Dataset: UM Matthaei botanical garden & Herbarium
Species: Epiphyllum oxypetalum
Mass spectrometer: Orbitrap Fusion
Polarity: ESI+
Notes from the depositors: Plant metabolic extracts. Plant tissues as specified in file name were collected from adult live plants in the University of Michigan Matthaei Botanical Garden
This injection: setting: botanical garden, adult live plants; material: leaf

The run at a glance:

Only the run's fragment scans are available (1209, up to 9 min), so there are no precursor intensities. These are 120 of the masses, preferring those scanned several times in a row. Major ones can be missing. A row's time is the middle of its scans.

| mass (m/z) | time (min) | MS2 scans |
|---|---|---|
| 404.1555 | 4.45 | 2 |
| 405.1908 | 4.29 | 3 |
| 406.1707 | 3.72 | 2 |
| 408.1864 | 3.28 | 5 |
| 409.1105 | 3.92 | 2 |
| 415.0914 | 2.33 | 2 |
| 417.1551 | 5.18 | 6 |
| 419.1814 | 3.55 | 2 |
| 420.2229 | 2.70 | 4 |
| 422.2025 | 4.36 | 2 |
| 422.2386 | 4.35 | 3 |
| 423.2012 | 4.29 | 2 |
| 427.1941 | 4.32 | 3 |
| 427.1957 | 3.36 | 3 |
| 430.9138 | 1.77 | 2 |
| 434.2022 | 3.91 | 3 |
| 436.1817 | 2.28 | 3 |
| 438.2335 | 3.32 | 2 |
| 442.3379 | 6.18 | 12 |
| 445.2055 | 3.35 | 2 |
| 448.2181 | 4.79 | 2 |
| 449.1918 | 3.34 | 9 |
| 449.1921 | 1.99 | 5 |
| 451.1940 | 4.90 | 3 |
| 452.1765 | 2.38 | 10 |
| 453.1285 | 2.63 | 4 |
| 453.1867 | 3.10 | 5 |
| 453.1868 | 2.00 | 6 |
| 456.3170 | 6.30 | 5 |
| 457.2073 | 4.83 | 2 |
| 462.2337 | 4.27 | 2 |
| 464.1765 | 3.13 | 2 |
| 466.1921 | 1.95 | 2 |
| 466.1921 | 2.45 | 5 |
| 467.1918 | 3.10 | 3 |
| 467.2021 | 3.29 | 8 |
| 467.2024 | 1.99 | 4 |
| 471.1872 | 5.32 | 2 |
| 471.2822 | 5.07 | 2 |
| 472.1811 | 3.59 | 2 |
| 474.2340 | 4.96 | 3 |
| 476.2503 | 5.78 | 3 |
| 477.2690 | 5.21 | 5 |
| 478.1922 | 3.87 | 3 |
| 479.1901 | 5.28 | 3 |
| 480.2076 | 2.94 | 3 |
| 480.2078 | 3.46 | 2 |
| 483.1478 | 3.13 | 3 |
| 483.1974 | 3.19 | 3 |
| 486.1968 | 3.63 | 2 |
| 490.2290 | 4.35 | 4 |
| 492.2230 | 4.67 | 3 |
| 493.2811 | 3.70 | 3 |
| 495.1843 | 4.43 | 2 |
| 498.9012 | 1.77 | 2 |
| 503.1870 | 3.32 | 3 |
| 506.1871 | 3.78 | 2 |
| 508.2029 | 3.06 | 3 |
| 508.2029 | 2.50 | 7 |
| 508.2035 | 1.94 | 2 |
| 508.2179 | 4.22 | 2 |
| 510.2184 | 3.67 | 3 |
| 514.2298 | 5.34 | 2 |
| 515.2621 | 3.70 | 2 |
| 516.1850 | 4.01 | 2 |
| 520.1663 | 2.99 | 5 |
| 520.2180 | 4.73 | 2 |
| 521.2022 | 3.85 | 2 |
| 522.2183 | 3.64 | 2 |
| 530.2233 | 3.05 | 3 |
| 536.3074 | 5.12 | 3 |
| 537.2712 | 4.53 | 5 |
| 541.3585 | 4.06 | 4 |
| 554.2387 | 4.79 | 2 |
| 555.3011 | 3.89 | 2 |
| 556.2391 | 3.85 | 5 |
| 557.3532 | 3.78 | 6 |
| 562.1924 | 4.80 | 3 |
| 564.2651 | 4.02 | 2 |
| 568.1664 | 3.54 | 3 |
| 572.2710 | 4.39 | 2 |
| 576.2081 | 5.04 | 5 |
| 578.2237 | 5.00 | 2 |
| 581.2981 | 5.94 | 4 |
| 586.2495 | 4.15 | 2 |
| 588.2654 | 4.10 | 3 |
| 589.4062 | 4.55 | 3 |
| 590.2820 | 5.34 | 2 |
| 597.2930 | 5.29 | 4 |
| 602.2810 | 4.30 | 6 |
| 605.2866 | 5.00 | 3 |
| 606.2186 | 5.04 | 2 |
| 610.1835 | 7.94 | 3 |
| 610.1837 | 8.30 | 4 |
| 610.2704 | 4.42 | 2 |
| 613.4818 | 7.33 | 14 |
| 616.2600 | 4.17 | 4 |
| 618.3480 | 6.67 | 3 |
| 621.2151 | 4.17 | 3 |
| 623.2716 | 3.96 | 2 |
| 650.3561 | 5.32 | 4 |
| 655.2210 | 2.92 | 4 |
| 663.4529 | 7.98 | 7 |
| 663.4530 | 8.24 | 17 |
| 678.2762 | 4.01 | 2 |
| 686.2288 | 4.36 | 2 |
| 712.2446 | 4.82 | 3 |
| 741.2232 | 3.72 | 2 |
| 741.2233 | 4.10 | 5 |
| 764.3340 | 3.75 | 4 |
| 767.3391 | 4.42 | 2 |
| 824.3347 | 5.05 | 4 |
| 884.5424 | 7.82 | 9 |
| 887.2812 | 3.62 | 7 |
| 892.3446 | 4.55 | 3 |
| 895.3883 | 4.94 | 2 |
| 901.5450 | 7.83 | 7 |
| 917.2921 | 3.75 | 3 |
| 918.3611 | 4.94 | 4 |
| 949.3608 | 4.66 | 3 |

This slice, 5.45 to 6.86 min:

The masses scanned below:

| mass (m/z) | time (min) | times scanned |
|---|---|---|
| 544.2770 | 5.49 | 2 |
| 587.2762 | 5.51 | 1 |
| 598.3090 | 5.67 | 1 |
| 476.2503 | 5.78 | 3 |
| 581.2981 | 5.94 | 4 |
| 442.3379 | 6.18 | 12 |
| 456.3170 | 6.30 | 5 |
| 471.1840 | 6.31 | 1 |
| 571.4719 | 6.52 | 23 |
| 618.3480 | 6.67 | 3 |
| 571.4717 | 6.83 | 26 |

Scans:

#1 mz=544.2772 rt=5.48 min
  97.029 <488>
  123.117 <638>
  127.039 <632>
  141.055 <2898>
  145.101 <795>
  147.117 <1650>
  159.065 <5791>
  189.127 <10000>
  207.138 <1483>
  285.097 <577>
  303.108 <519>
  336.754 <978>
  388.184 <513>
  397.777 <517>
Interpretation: Fragments with one fitting formula: 147.117 C11H15+, 145.101 C11H13+, 141.055 C7H9O3+, 127.039 C6H7O3+, 123.117 C9H15+. Candidate ion formulas, none certain: C26H42NO11+ 0.15. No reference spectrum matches.

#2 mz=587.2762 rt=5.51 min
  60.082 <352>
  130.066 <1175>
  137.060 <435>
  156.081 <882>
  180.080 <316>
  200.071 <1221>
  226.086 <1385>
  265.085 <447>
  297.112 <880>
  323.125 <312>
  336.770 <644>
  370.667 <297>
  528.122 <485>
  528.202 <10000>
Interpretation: Losses from the precursor: C3H9N to 528.202. Fragments with one fitting formula: 156.081 C11H10N+, 130.066 C9H8N+. No formula scored well. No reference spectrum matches.

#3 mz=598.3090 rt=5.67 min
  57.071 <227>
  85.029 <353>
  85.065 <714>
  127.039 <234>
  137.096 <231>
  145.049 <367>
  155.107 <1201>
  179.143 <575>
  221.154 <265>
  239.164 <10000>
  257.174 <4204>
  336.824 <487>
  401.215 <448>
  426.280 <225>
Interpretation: Fragments with one fitting formula: 155.107 C9H15O2+, 85.065 C5H9O+. No formula scored well. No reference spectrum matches.

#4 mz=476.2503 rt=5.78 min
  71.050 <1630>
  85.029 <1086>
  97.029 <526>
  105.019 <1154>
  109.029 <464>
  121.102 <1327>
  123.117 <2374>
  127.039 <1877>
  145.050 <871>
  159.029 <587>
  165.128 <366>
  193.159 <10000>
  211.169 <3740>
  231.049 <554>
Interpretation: C22H38NO10+; most likely C22H34O10 as [M+NH4]+. No structure assigned. (p = 1.00). Likely class: Prenol lipids.
Ranked candidates for C22H34O10 [M+NH4]+:
- CC1=CC(=O)CC(C)(C)C1CCC(C)OC1OC(COC(=O)CC(=O)O)C(O)C(O)C1O, p=0.30
- other, p=0.70
Peak assignments:
- 71.050 C4H7O+
- 85.029 C4H5O2+
- 97.029 C5H5O2+
- 105.019 C3H5O4+
- 109.029 C6H5O2+
- 121.102 C9H13+
- 123.117 C9H15+
- 127.039 C6H7O3+
- 145.050 C6H9O4+
- 159.029 C6H7O5+
- 193.159 C13H21O+
- 211.169 C13H23O2+

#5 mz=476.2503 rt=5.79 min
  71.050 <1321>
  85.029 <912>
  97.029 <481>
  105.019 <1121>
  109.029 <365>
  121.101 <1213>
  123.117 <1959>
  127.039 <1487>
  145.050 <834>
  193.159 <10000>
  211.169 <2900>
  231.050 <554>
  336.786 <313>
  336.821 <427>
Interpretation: C22H38NO10+; most likely C22H34O10 as [M+NH4]+. No structure assigned. (p = 1.00).
Ranked candidates for C22H34O10 [M+NH4]+:
- CC1=CC(=O)CC(C)(C)C1CCC(C)OC1OC(COC(=O)CC(=O)O)C(O)C(O)C1O, p=0.30
- other, p=0.70
Peak assignments:
- 71.050 C4H7O+
- 85.029 C4H5O2+
- 97.029 C5H5O2+
- 105.019 C3H5O4+
- 121.101 C9H13+
- 123.117 C9H15+
- 127.039 C6H7O3+
- 145.050 C6H9O4+
- 193.159 C13H21O+
- 211.169 C13H23O2+
- 231.050 C9H11O7+

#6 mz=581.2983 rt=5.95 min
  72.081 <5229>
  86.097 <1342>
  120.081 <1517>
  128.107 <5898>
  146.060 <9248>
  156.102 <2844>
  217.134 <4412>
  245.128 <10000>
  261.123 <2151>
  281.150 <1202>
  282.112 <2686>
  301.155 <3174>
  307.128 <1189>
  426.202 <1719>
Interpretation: C31H41N4O7+; most likely C31H40N4O7 as [M+H]+. No structure assigned. (p = 0.78).
Peak assignments:
- 72.081 C4H10N+
- 86.097 C5H12N+
- 120.081 C8H10N+
- 128.107 C7H14NO+
- 146.060 C9H8NO+
- 156.102 C8H14NO2+
- 217.134 C13H17N2O+
- 245.128 C14H17N2O2+
- 261.123 C14H17N2O3+
- 281.150 C14H21N2O4+
- 282.112 C17H16NO3+
- 301.155 C17H21N2O3+
- 307.128 C15H19N2O5+
- 426.202 C23H28N3O5+ (C8H13NO2 lost)

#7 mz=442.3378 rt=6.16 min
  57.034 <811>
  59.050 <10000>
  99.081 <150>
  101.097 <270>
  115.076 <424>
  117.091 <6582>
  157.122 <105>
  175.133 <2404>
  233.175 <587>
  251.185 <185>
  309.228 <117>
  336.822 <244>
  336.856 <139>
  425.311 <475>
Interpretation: Likely PPG (7), CC(O)COC(C)COC(C)COC(C)COC(C)COC(C)COC(C)CO (C21H44O8, [M+NH4]+). (p = 0.86). Likely class: Organooxygen compounds.
Ranked candidates for C21H44O8 [M+NH4]+:
- PPG (7), CC(O)COC(C)COC(C)COC(C)COC(C)COC(C)COC(C)CO, p=0.86
- CC(O)COCC(C)OCC(C)OCC(C)OCC(C)OCC(C)OCC(C)O, p=0.03
- other, p=0.11
Peak assignments:
- 57.034 C3H5O+
- 59.050 C3H7O+
- 115.076 C6H11O2+
- 117.091 C6H13O2+
- 175.133 C9H19O3+
- 233.175 C12H25O4+
- 425.311 C21H45O8+ (NH3 lost)

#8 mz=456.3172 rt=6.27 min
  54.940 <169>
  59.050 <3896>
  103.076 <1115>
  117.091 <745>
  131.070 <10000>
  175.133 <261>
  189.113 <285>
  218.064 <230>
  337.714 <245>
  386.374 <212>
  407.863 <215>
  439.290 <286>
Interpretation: C21H46NO9+; most likely C21H42O9 as [M+NH4]+. No structure assigned. (p = 0.99).
Ranked candidates for C21H42O9 [M+NH4]+:
- CC(O)COC(C)COC(C)COC(C)COC(C)COC(C)COC(C)C(=O)O (in silico), p=0.15
- CC(O)COC(C)COC(C)COC(C)COC(C)COC(C)COCCC(=O)O, p=0.05
- other, p=0.80
Peak assignments:
- 59.050 C3H7O+
- 103.076 C5H11O2+
- 117.091 C6H13O2+
- 131.070 C6H11O3+

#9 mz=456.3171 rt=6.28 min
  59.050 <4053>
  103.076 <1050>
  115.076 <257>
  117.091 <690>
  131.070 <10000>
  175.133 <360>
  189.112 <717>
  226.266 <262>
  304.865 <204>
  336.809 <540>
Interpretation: C21H46NO9+; most likely C21H42O9 as [M+NH4]+. No structure assigned. (p = 0.99).
Ranked candidates for C21H42O9 [M+NH4]+:
- CC(O)COC(C)COC(C)COC(C)COC(C)COC(C)COC(C)C(=O)O (in silico), p=0.15
- CC(O)COC(C)COC(C)COC(C)COC(C)COC(C)COCCC(=O)O, p=0.05
- other, p=0.80
Peak assignments:
- 59.050 C3H7O+
- 103.076 C5H11O2+
- 117.091 C6H13O2+
- 131.070 C6H11O3+
- 189.112 C9H17O4+

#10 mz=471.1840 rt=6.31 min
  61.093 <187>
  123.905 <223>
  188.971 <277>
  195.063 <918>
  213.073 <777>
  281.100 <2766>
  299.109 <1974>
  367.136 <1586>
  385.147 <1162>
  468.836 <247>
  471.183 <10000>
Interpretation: Likely CC(O)CC(=O)OC(C)CC(=O)OC(C)CC(=O)OC(C)CC(=O)OC(C)CC(=O)O (C20H32O11, [M+Na]+). (p = 0.78). Likely class: Carboxylic acids and derivatives.
Ranked candidates for C20H32O11 [M+Na]+:
- CC(O)CC(=O)OC(C)CC(=O)OC(C)CC(=O)OC(C)CC(=O)OC(C)CC(=O)O, p=0.78
- other, p=0.22
Peak assignments:
- 195.063 C8H12NaO4+
- 213.073 C8H14NaO5+
- 281.100 C12H18NaO6+ (C8H14O5 lost)
- 299.109 C12H20NaO7+ (C8H12O4 lost)
- 367.136 C16H24NaO8+ (C4H8O3 lost)
- 385.147 C16H26NaO9+ (C4H6O2 lost)
- 471.183 precursor

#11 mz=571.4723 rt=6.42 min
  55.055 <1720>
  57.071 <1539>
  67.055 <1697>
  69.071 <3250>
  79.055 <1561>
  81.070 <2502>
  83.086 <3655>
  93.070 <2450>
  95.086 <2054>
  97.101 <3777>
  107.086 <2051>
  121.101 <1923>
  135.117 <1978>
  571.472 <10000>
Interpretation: Ion formula probably C37H63O4+.
Peak assignments:
- 55.055 C4H7+
- 57.071 C4H9+
- 67.055 C5H7+
- 69.071 C5H9+
- 79.055 C6H7+
- 81.070 C6H9+
- 83.086 C6H11+
- 93.070 C7H9+
- 95.086 C7H11+
- 97.101 C7H13+
- 107.086 C8H11+
- 121.101 C9H13+
- 135.117 C10H15+
- 571.472 precursor

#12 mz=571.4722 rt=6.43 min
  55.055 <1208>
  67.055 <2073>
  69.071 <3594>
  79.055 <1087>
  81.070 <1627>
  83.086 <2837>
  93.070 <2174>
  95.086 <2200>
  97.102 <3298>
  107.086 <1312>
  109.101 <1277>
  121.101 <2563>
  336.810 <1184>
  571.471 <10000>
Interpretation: Ion formula probably C37H63O4+.
Peak assignments:
- 55.055 C4H7+
- 67.055 C5H7+
- 69.071 C5H9+
- 79.055 C6H7+
- 81.070 C6H9+
- 83.086 C6H11+
- 93.070 C7H9+
- 95.086 C7H11+
- 97.102 C7H13+
- 107.086 C8H11+
- 109.101 C8H13+
- 121.101 C9H13+
- 571.471 precursor

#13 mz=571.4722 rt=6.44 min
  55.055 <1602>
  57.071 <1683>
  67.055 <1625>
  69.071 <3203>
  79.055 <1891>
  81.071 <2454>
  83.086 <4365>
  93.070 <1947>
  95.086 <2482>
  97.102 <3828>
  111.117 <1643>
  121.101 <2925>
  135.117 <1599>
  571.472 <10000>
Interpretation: Ion formula probably C37H63O4+.
Peak assignments:
- 55.055 C4H7+
- 57.071 C4H9+
- 67.055 C5H7+
- 69.071 C5H9+
- 79.055 C6H7+
- 81.071 C6H9+
- 83.086 C6H11+
- 93.070 C7H9+
- 95.086 C7H11+
- 97.102 C7H13+
- 111.117 C8H15+
- 121.101 C9H13+
- 135.117 C10H15+
- 571.472 precursor

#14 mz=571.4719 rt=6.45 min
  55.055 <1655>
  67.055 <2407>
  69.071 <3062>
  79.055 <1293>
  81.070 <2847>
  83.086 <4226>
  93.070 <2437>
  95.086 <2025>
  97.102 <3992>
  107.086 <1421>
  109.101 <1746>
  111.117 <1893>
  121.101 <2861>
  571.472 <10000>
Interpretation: Ion formula probably C37H63O4+.
Peak assignments:
- 55.055 C4H7+
- 67.055 C5H7+
- 69.071 C5H9+
- 79.055 C6H7+
- 81.070 C6H9+
- 83.086 C6H11+
- 93.070 C7H9+
- 95.086 C7H11+
- 97.102 C7H13+
- 107.086 C8H11+
- 109.101 C8H13+
- 111.117 C8H15+
- 121.101 C9H13+
- 571.472 precursor

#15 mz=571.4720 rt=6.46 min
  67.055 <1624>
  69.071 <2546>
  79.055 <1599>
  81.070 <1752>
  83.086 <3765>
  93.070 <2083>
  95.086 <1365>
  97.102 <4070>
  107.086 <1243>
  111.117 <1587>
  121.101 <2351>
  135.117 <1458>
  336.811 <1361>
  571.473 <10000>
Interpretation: Ion formula probably C37H63O4+.
Peak assignments:
- 67.055 C5H7+
- 69.071 C5H9+
- 79.055 C6H7+
- 81.070 C6H9+
- 83.086 C6H11+
- 93.070 C7H9+
- 95.086 C7H11+
- 97.102 C7H13+
- 107.086 C8H11+
- 111.117 C8H15+
- 121.101 C9H13+
- 135.117 C10H15+
- 571.473 precursor

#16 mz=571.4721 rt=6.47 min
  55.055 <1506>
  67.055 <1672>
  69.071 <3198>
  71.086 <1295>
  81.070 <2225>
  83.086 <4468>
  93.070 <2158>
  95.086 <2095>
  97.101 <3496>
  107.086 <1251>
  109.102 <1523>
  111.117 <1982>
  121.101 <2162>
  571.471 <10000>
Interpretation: Ion formula probably C37H63O4+.
Peak assignments:
- 55.055 C4H7+
- 67.055 C5H7+
- 69.071 C5H9+
- 71.086 C5H11+
- 81.070 C6H9+
- 83.086 C6H11+
- 93.070 C7H9+
- 95.086 C7H11+
- 97.101 C7H13+
- 107.086 C8H11+
- 109.102 C8H13+
- 111.117 C8H15+
- 121.101 C9H13+
- 571.471 precursor

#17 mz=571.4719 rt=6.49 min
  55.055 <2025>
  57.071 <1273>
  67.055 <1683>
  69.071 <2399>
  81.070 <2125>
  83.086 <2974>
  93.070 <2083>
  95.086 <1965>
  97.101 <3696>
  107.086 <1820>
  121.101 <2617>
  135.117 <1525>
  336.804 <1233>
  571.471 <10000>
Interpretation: Ion formula probably C37H63O4+.
Peak assignments:
- 55.055 C4H7+
- 57.071 C4H9+
- 67.055 C5H7+
- 69.071 C5H9+
- 81.070 C6H9+
- 83.086 C6H11+
- 93.070 C7H9+
- 95.086 C7H11+
- 97.101 C7H13+
- 107.086 C8H11+
- 121.101 C9H13+
- 135.117 C10H15+
- 571.471 precursor

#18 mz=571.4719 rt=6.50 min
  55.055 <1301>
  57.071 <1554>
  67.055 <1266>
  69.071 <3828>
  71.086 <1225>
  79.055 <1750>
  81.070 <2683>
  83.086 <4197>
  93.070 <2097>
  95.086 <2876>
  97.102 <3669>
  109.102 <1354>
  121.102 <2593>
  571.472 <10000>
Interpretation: Ion formula probably C37H63O4+.
Peak assignments:
- 55.055 C4H7+
- 57.071 C4H9+
- 67.055 C5H7+
- 69.071 C5H9+
- 71.086 C5H11+
- 79.055 C6H7+
- 81.070 C6H9+
- 83.086 C6H11+
- 93.070 C7H9+
- 95.086 C7H11+
- 97.102 C7H13+
- 109.102 C8H13+
- 121.102 C9H13+
- 571.472 precursor

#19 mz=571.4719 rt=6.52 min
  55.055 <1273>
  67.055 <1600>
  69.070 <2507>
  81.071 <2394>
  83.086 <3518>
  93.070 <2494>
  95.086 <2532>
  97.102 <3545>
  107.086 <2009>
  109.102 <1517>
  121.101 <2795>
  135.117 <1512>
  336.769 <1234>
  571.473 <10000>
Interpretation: Ion formula probably C37H63O4+.
Peak assignments:
- 55.055 C4H7+
- 67.055 C5H7+
- 69.070 C5H9+
- 81.071 C6H9+
- 83.086 C6H11+
- 93.070 C7H9+
- 95.086 C7H11+
- 97.102 C7H13+
- 107.086 C8H11+
- 109.102 C8H13+
- 121.101 C9H13+
- 135.117 C10H15+
- 571.473 precursor

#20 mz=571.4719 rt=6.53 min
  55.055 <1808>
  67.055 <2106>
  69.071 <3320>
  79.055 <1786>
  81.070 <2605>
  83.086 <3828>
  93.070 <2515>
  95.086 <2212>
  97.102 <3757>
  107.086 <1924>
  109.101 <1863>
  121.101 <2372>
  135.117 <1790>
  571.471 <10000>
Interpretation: Ion formula probably C37H63O4+.
Peak assignments:
- 55.055 C4H7+
- 67.055 C5H7+
- 69.071 C5H9+
- 79.055 C6H7+
- 81.070 C6H9+
- 83.086 C6H11+
- 93.070 C7H9+
- 95.086 C7H11+
- 97.102 C7H13+
- 107.086 C8H11+
- 109.101 C8H13+
- 121.101 C9H13+
- 135.117 C10H15+
- 571.471 precursor

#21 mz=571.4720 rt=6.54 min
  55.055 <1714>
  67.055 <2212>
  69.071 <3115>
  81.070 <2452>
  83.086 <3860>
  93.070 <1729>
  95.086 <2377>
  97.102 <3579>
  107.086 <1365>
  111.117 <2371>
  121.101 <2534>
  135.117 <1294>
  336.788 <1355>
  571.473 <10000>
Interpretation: Ion formula probably C37H63O4+.
Peak assignments:
- 55.055 C4H7+
- 67.055 C5H7+
- 69.071 C5H9+
- 81.070 C6H9+
- 83.086 C6H11+
- 93.070 C7H9+
- 95.086 C7H11+
- 97.102 C7H13+
- 107.086 C8H11+
- 111.117 C8H15+
- 121.101 C9H13+
- 135.117 C10H15+
- 571.473 precursor

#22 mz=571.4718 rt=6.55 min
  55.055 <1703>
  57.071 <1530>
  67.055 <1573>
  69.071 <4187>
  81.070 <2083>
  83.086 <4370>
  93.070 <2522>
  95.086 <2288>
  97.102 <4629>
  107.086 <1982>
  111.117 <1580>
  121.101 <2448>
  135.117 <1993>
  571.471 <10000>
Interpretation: Ion formula probably C37H63O4+.
Peak assignments:
- 55.055 C4H7+
- 57.071 C4H9+
- 67.055 C5H7+
- 69.071 C5H9+
- 81.070 C6H9+
- 83.086 C6H11+
- 93.070 C7H9+
- 95.086 C7H11+
- 97.102 C7H13+
- 107.086 C8H11+
- 111.117 C8H15+
- 121.101 C9H13+
- 135.117 C10H15+
- 571.471 precursor

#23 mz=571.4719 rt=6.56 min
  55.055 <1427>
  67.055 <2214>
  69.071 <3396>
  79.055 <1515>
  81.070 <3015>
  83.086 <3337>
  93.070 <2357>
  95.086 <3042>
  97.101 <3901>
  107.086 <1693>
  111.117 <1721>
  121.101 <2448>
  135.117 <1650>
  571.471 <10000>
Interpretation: Ion formula probably C37H63O4+.
Peak assignments:
- 55.055 C4H7+
- 67.055 C5H7+
- 69.071 C5H9+
- 79.055 C6H7+
- 81.070 C6H9+
- 83.086 C6H11+
- 93.070 C7H9+
- 95.086 C7H11+
- 97.101 C7H13+
- 107.086 C8H11+
- 111.117 C8H15+
- 121.101 C9H13+
- 135.117 C10H15+
- 571.471 precursor

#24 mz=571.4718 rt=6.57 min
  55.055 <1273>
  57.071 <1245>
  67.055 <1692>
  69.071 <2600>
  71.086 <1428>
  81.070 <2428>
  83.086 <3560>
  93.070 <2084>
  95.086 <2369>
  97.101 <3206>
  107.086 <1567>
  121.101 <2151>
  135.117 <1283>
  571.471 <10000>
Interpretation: Ion formula probably C37H63O4+.
Peak assignments:
- 55.055 C4H7+
- 57.071 C4H9+
- 67.055 C5H7+
- 69.071 C5H9+
- 71.086 C5H11+
- 81.070 C6H9+
- 83.086 C6H11+
- 93.070 C7H9+
- 95.086 C7H11+
- 97.101 C7H13+
- 107.086 C8H11+
- 121.101 C9H13+
- 135.117 C10H15+
- 571.471 precursor

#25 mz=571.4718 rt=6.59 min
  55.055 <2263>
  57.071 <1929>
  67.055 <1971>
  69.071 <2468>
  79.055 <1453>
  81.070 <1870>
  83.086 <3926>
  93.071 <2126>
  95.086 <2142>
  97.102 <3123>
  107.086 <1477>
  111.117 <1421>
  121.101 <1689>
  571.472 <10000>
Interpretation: Ion formula probably C37H63O4+.
Peak assignments:
- 55.055 C4H7+
- 57.071 C4H9+
- 67.055 C5H7+
- 69.071 C5H9+
- 79.055 C6H7+
- 81.070 C6H9+
- 83.086 C6H11+
- 93.071 C7H9+
- 95.086 C7H11+
- 97.102 C7H13+
- 107.086 C8H11+
- 111.117 C8H15+
- 121.101 C9H13+
- 571.472 precursor

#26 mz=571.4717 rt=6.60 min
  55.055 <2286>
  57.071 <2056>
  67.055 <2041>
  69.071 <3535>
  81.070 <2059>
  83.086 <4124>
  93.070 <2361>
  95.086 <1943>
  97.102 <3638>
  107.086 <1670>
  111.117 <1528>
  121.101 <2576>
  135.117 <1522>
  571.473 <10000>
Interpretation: Ion formula probably C37H63O4+.
Peak assignments:
- 55.055 C4H7+
- 57.071 C4H9+
- 67.055 C5H7+
- 69.071 C5H9+
- 81.070 C6H9+
- 83.086 C6H11+
- 93.070 C7H9+
- 95.086 C7H11+
- 97.102 C7H13+
- 107.086 C8H11+
- 111.117 C8H15+
- 121.101 C9H13+
- 135.117 C10H15+
- 571.473 precursor

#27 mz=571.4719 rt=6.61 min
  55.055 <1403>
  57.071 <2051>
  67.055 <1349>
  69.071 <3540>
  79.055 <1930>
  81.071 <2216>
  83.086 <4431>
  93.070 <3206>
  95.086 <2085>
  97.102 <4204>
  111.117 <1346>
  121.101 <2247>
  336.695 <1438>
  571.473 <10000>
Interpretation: Ion formula probably C37H63O4+.
Peak assignments:
- 55.055 C4H7+
- 57.071 C4H9+
- 67.055 C5H7+
- 69.071 C5H9+
- 79.055 C6H7+
- 81.071 C6H9+
- 83.086 C6H11+
- 93.070 C7H9+
- 95.086 C7H11+
- 97.102 C7H13+
- 111.117 C8H15+
- 121.101 C9H13+
- 571.473 precursor

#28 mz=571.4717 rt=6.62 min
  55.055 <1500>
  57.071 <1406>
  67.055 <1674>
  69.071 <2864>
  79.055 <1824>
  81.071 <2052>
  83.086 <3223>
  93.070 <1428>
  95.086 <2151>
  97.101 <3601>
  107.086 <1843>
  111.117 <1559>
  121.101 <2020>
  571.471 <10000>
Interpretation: Ion formula probably C37H63O4+.
Peak assignments:
- 55.055 C4H7+
- 57.071 C4H9+
- 67.055 C5H7+
- 69.071 C5H9+
- 79.055 C6H7+
- 81.071 C6H9+
- 83.086 C6H11+
- 93.070 C7H9+
- 95.086 C7H11+
- 97.101 C7H13+
- 107.086 C8H11+
- 111.117 C8H15+
- 121.101 C9H13+
- 571.471 precursor

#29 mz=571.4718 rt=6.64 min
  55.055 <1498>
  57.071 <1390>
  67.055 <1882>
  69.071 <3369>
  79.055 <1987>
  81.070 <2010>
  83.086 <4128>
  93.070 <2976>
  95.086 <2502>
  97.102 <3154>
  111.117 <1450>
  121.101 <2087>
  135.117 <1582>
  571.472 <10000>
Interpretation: Ion formula probably C37H63O4+.
Peak assignments:
- 55.055 C4H7+
- 57.071 C4H9+
- 67.055 C5H7+
- 69.071 C5H9+
- 79.055 C6H7+
- 81.070 C6H9+
- 83.086 C6H11+
- 93.070 C7H9+
- 95.086 C7H11+
- 97.102 C7H13+
- 111.117 C8H15+
- 121.101 C9H13+
- 135.117 C10H15+
- 571.472 precursor

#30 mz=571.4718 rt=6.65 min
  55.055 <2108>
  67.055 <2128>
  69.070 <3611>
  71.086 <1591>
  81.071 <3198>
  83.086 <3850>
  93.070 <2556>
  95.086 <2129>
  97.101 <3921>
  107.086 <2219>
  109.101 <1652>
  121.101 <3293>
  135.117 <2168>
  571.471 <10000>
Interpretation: Ion formula probably C37H63O4+.
Peak assignments:
- 55.055 C4H7+
- 67.055 C5H7+
- 69.070 C5H9+
- 71.086 C5H11+
- 81.071 C6H9+
- 83.086 C6H11+
- 93.070 C7H9+
- 95.086 C7H11+
- 97.101 C7H13+
- 107.086 C8H11+
- 109.101 C8H13+
- 121.101 C9H13+
- 135.117 C10H15+
- 571.471 precursor

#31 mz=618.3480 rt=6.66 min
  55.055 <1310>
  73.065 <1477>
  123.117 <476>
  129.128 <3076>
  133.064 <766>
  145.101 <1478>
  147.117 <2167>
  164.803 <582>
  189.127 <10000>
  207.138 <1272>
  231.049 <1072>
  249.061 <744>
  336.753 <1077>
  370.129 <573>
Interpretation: Candidate ion formulas, none certain: C30H52NO12+ 0.63. If C30H52NO12+: peaks explained: 249.061 C9H13O8+, 231.049 C9H11O7+, 207.138 C13H19O2+, 189.127 C13H17O+, 147.117 C11H15+, 145.101 C11H13+, 133.064 C9H9O+, 129.128 C8H17O+, 123.117 C9H15+, 73.065 C4H9O+, 55.055 C4H7+. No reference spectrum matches.

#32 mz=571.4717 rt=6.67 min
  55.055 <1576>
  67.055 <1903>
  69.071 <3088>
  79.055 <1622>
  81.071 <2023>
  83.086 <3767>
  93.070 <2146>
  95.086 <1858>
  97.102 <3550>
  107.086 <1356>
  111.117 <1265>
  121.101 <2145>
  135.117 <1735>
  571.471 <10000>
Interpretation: Ion formula probably C37H63O4+.
Peak assignments:
- 55.055 C4H7+
- 67.055 C5H7+
- 69.071 C5H9+
- 79.055 C6H7+
- 81.071 C6H9+
- 83.086 C6H11+
- 93.070 C7H9+
- 95.086 C7H11+
- 97.102 C7H13+
- 107.086 C8H11+
- 111.117 C8H15+
- 121.101 C9H13+
- 135.117 C10H15+
- 571.471 precursor

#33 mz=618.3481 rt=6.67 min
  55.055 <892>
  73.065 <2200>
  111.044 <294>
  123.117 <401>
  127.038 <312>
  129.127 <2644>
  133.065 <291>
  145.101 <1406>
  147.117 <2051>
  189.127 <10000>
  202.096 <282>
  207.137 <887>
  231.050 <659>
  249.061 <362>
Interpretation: Ion formula probably C30H52NO12+. Another ion of the same compound would help confirm this. (p = 0.59).
Peak assignments:
- 55.055 C4H7+
- 73.065 C4H9O+
- 123.117 C9H15+
- 129.127 C8H17O+
- 145.101 C11H13+
- 147.117 C11H15+
- 189.127 C13H17O+
- 207.137 C13H19O2+
- 231.050 C9H11O7+

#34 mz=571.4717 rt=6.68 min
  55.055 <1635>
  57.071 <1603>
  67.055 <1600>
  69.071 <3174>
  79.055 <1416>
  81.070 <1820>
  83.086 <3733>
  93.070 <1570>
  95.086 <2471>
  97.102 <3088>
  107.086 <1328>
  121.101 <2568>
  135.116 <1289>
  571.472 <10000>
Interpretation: Ion formula probably C37H63O4+.
Peak assignments:
- 55.055 C4H7+
- 57.071 C4H9+
- 67.055 C5H7+
- 69.071 C5H9+
- 79.055 C6H7+
- 81.070 C6H9+
- 83.086 C6H11+
- 93.070 C7H9+
- 95.086 C7H11+
- 97.102 C7H13+
- 107.086 C8H11+
- 121.101 C9H13+
- 135.116 C10H15+
- 571.472 precursor

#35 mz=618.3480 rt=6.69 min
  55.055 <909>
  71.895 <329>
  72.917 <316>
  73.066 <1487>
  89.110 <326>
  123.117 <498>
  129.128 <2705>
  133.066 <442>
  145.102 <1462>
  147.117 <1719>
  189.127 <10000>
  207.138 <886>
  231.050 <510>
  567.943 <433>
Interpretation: Candidate ion formulas, none certain: C30H52NO12+ 0.67. If C30H52NO12+: assigned ions: 231.050 C9H11O7+, 207.138 C13H19O2+, 189.127 C13H17O+, 147.117 C11H15+, 145.102 C11H13+, 133.066 C9H9O+, 129.128 C8H17O+, 123.117 C9H15+, 73.066 C4H9O+, 55.055 C4H7+. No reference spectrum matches.

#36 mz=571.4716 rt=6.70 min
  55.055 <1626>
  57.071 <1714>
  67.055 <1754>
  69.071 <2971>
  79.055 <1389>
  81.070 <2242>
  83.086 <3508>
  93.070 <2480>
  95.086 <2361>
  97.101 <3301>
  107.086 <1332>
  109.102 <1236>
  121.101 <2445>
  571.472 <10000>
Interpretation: Ion formula probably C37H63O4+.
Peak assignments:
- 55.055 C4H7+
- 57.071 C4H9+
- 67.055 C5H7+
- 69.071 C5H9+
- 79.055 C6H7+
- 81.070 C6H9+
- 83.086 C6H11+
- 93.070 C7H9+
- 95.086 C7H11+
- 97.101 C7H13+
- 107.086 C8H11+
- 109.102 C8H13+
- 121.101 C9H13+
- 571.472 precursor

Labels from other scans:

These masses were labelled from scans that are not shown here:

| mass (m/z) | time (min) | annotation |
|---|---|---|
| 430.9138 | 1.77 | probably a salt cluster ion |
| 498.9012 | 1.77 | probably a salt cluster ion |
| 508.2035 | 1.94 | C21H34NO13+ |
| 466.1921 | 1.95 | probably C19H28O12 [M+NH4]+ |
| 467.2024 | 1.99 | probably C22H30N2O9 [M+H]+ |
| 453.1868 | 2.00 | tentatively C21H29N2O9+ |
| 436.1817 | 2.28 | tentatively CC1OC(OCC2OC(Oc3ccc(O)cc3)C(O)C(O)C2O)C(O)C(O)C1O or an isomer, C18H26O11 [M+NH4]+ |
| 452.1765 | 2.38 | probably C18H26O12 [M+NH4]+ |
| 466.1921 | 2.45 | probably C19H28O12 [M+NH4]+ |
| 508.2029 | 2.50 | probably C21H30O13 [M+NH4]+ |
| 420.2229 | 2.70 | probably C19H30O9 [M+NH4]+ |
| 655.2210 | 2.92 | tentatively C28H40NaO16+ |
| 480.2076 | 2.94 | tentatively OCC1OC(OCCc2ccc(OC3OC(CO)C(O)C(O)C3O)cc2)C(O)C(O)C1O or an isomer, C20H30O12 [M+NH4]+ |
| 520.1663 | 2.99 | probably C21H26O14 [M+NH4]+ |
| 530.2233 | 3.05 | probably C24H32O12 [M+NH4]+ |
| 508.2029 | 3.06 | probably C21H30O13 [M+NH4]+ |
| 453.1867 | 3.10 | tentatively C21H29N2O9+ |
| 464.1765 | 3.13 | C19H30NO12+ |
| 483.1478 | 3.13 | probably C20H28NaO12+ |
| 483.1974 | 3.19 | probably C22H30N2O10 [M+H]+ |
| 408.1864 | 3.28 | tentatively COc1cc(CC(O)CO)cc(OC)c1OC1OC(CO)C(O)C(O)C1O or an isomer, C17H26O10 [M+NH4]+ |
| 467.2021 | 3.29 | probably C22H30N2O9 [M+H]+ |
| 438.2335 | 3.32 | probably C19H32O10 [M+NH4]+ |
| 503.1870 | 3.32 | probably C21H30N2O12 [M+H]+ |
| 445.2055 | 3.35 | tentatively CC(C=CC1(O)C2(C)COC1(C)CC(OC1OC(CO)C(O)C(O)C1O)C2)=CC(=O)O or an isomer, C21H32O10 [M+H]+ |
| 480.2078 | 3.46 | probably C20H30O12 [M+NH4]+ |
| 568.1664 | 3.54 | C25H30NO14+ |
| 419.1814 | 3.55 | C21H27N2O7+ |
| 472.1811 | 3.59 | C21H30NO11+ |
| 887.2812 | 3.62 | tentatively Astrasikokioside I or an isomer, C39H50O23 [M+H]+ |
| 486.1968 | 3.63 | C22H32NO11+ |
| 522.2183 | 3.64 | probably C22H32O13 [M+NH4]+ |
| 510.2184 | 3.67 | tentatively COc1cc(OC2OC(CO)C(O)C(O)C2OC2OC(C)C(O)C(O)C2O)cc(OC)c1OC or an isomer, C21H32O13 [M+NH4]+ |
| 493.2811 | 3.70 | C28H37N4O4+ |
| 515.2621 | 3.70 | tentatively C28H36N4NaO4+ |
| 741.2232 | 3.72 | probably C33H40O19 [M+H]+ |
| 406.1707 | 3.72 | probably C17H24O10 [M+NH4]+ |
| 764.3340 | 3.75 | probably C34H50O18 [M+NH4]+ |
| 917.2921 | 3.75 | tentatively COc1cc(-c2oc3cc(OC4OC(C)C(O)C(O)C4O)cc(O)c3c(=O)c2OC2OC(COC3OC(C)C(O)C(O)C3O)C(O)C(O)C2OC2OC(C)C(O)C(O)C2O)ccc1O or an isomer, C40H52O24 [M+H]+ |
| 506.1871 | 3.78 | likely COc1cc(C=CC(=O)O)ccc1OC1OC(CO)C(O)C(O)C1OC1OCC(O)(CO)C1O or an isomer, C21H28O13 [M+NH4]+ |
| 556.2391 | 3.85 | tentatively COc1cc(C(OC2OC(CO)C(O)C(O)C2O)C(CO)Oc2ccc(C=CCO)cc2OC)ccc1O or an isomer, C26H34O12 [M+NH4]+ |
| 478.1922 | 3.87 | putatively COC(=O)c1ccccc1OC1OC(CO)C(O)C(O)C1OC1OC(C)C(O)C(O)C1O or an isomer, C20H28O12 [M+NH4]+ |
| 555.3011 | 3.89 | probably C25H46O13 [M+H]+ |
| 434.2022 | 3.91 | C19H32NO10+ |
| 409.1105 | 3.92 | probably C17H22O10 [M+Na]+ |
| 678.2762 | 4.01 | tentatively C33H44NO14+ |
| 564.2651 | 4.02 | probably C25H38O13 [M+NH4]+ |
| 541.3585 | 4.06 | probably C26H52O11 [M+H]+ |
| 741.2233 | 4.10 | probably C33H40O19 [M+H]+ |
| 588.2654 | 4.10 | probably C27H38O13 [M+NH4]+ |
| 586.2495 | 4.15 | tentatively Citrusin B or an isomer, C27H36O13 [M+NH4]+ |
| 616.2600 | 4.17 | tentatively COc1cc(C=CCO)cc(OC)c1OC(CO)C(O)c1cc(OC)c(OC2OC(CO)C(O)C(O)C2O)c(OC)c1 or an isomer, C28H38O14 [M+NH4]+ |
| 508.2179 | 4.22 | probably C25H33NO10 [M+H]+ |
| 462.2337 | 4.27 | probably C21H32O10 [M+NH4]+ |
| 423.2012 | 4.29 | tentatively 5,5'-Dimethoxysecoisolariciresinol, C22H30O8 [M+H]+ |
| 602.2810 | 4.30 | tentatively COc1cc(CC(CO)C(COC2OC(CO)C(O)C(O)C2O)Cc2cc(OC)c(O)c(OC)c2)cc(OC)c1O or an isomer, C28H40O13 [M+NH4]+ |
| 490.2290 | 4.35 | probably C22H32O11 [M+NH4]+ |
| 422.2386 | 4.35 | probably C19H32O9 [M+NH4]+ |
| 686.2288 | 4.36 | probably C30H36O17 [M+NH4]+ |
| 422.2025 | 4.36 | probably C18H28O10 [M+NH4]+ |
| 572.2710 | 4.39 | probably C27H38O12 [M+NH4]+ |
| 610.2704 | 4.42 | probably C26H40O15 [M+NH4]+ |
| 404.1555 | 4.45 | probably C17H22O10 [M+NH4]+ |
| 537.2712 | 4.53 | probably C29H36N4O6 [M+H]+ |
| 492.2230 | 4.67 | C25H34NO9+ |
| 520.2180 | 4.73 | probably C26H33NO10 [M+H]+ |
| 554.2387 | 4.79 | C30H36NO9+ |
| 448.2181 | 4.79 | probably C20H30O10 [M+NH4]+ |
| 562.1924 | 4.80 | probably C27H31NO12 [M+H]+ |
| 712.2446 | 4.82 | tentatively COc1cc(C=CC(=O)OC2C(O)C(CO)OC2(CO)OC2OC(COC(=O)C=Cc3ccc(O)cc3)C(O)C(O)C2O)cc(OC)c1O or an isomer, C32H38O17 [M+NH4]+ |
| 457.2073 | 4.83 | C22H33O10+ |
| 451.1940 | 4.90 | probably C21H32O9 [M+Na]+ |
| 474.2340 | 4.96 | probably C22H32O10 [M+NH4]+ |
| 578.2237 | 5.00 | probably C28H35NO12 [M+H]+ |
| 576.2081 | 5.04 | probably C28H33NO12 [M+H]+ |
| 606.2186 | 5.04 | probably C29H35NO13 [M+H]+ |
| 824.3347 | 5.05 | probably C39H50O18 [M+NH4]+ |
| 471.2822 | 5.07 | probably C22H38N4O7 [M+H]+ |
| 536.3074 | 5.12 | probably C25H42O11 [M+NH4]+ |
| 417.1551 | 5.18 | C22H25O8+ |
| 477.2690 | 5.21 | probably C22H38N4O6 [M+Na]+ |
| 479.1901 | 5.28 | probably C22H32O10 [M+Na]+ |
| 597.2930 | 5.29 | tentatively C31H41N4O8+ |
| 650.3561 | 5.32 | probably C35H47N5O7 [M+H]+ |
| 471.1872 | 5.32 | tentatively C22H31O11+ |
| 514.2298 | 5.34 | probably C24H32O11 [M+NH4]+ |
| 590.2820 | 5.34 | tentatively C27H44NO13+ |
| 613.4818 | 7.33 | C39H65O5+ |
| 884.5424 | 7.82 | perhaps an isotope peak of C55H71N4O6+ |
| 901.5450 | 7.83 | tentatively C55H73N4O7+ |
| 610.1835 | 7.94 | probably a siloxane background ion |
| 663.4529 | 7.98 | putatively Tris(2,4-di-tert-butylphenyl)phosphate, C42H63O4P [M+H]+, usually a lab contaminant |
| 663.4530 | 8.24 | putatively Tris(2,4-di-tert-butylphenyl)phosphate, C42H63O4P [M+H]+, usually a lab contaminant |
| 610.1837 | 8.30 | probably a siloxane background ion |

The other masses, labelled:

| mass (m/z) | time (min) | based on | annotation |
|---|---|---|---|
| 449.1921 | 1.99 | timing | probably [M+H-H2O]+ of the molecule that gives 467.2024 (C22H30N2O9) |
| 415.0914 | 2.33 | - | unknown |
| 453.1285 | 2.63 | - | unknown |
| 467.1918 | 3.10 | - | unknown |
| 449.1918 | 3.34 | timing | probably [M+H-H2O]+ of the molecule that gives 467.2021 (C22H30N2O9) |
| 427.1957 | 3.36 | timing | probably [M+H-H2O]+ of the molecule that gives 445.2055 (C21H32O10) |
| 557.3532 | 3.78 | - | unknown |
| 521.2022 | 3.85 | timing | probably [M+H-H2O]+ of the molecule that gives 556.2391 (C26H34O12) |
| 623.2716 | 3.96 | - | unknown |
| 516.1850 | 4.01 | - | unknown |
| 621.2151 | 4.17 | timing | probably [M+Na]+ of the molecule that gives 616.2600 (C28H38O14) |
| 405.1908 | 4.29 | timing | probably [M+H-H2O]+ of the molecule that gives 423.2012 (tentatively 5,5'-Dimethoxysecoisolariciresinol) |
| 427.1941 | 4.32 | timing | probably [M+Na]+ of the molecule that gives 422.2386 (C19H32O9) |
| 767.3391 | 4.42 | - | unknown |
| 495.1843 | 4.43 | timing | probably [M+Na]+ of the molecule that gives 490.2290 (C22H32O11) |
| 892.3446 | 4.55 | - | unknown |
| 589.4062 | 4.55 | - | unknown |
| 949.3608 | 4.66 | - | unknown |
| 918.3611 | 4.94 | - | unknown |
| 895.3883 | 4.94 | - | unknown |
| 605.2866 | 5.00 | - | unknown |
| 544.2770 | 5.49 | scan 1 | unknown |
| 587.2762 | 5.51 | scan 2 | unknown |
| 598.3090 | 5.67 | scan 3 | unknown |
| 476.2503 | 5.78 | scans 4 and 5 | probably C22H34O10 [M+NH4]+ |
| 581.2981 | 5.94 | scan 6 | probably C31H40N4O7 [M+H]+ |
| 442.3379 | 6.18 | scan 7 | likely PPG (7), C21H44O8 [M+NH4]+, usually a lab contaminant |
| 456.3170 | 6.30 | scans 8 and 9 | probably C21H42O9 [M+NH4]+ |
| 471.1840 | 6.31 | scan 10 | likely CC(O)CC(=O)OC(C)CC(=O)OC(C)CC(=O)OC(C)CC(=O)OC(C)CC(=O)O, C20H32O11 [M+Na]+ |
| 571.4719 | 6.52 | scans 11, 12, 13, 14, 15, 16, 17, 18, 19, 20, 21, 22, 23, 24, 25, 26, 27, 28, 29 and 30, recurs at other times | tentatively C37H63O4+ (perhaps background, or a peak's tail) |
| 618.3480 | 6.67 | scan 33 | tentatively C30H52NO12+ |
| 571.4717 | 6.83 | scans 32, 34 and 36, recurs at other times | tentatively C37H63O4+ (perhaps background, or a peak's tail) |

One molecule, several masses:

- At 1.99 min, 2 masses probably come from one molecule, C22H30N2O9: 467.2024 [M+H]+ and 449.1921 [M+H-H2O]+.
- At 3.29 min, 2 masses probably come from one molecule, C22H30N2O9: 467.2021 [M+H]+ and 449.1918 [M+H-H2O]+.
- At 3.35 min, 2 masses probably come from one molecule, tentatively CC(C=CC1(O)C2(C)COC1(C)CC(OC1OC(CO)C(O)C(O)C1O)C2)=CC(=O)O or an isomer (C21H32O10): 445.2055 [M+H]+ and 427.1957 [M+H-H2O]+.
- At 3.85 min, 2 masses probably come from one molecule, tentatively COc1cc(C(OC2OC(CO)C(O)C(O)C2O)C(CO)Oc2ccc(C=CCO)cc2OC)ccc1O or an isomer (C26H34O12): 556.2391 [M+NH4]+ and 521.2022 [M+H-H2O]+.
- At 4.17 min, 2 masses probably come from one molecule, tentatively COc1cc(C=CCO)cc(OC)c1OC(CO)C(O)c1cc(OC)c(OC2OC(CO)C(O)C(O)C2O)c(OC)c1 or an isomer (C28H38O14): 616.2600 [M+NH4]+ and 621.2151 [M+Na]+.
- At 4.29 min, 2 masses probably come from one molecule, tentatively 5,5'-Dimethoxysecoisolariciresinol (C22H30O8): 423.2012 [M+H]+ and 405.1908 [M+H-H2O]+.
- At 4.35 min, 2 masses probably come from one molecule, C22H32O11: 490.2290 [M+NH4]+ and 495.1843 [M+Na]+.
- At 4.35 min, 2 masses probably come from one molecule, C19H32O9: 422.2386 [M+NH4]+ and 427.1941 [M+Na]+.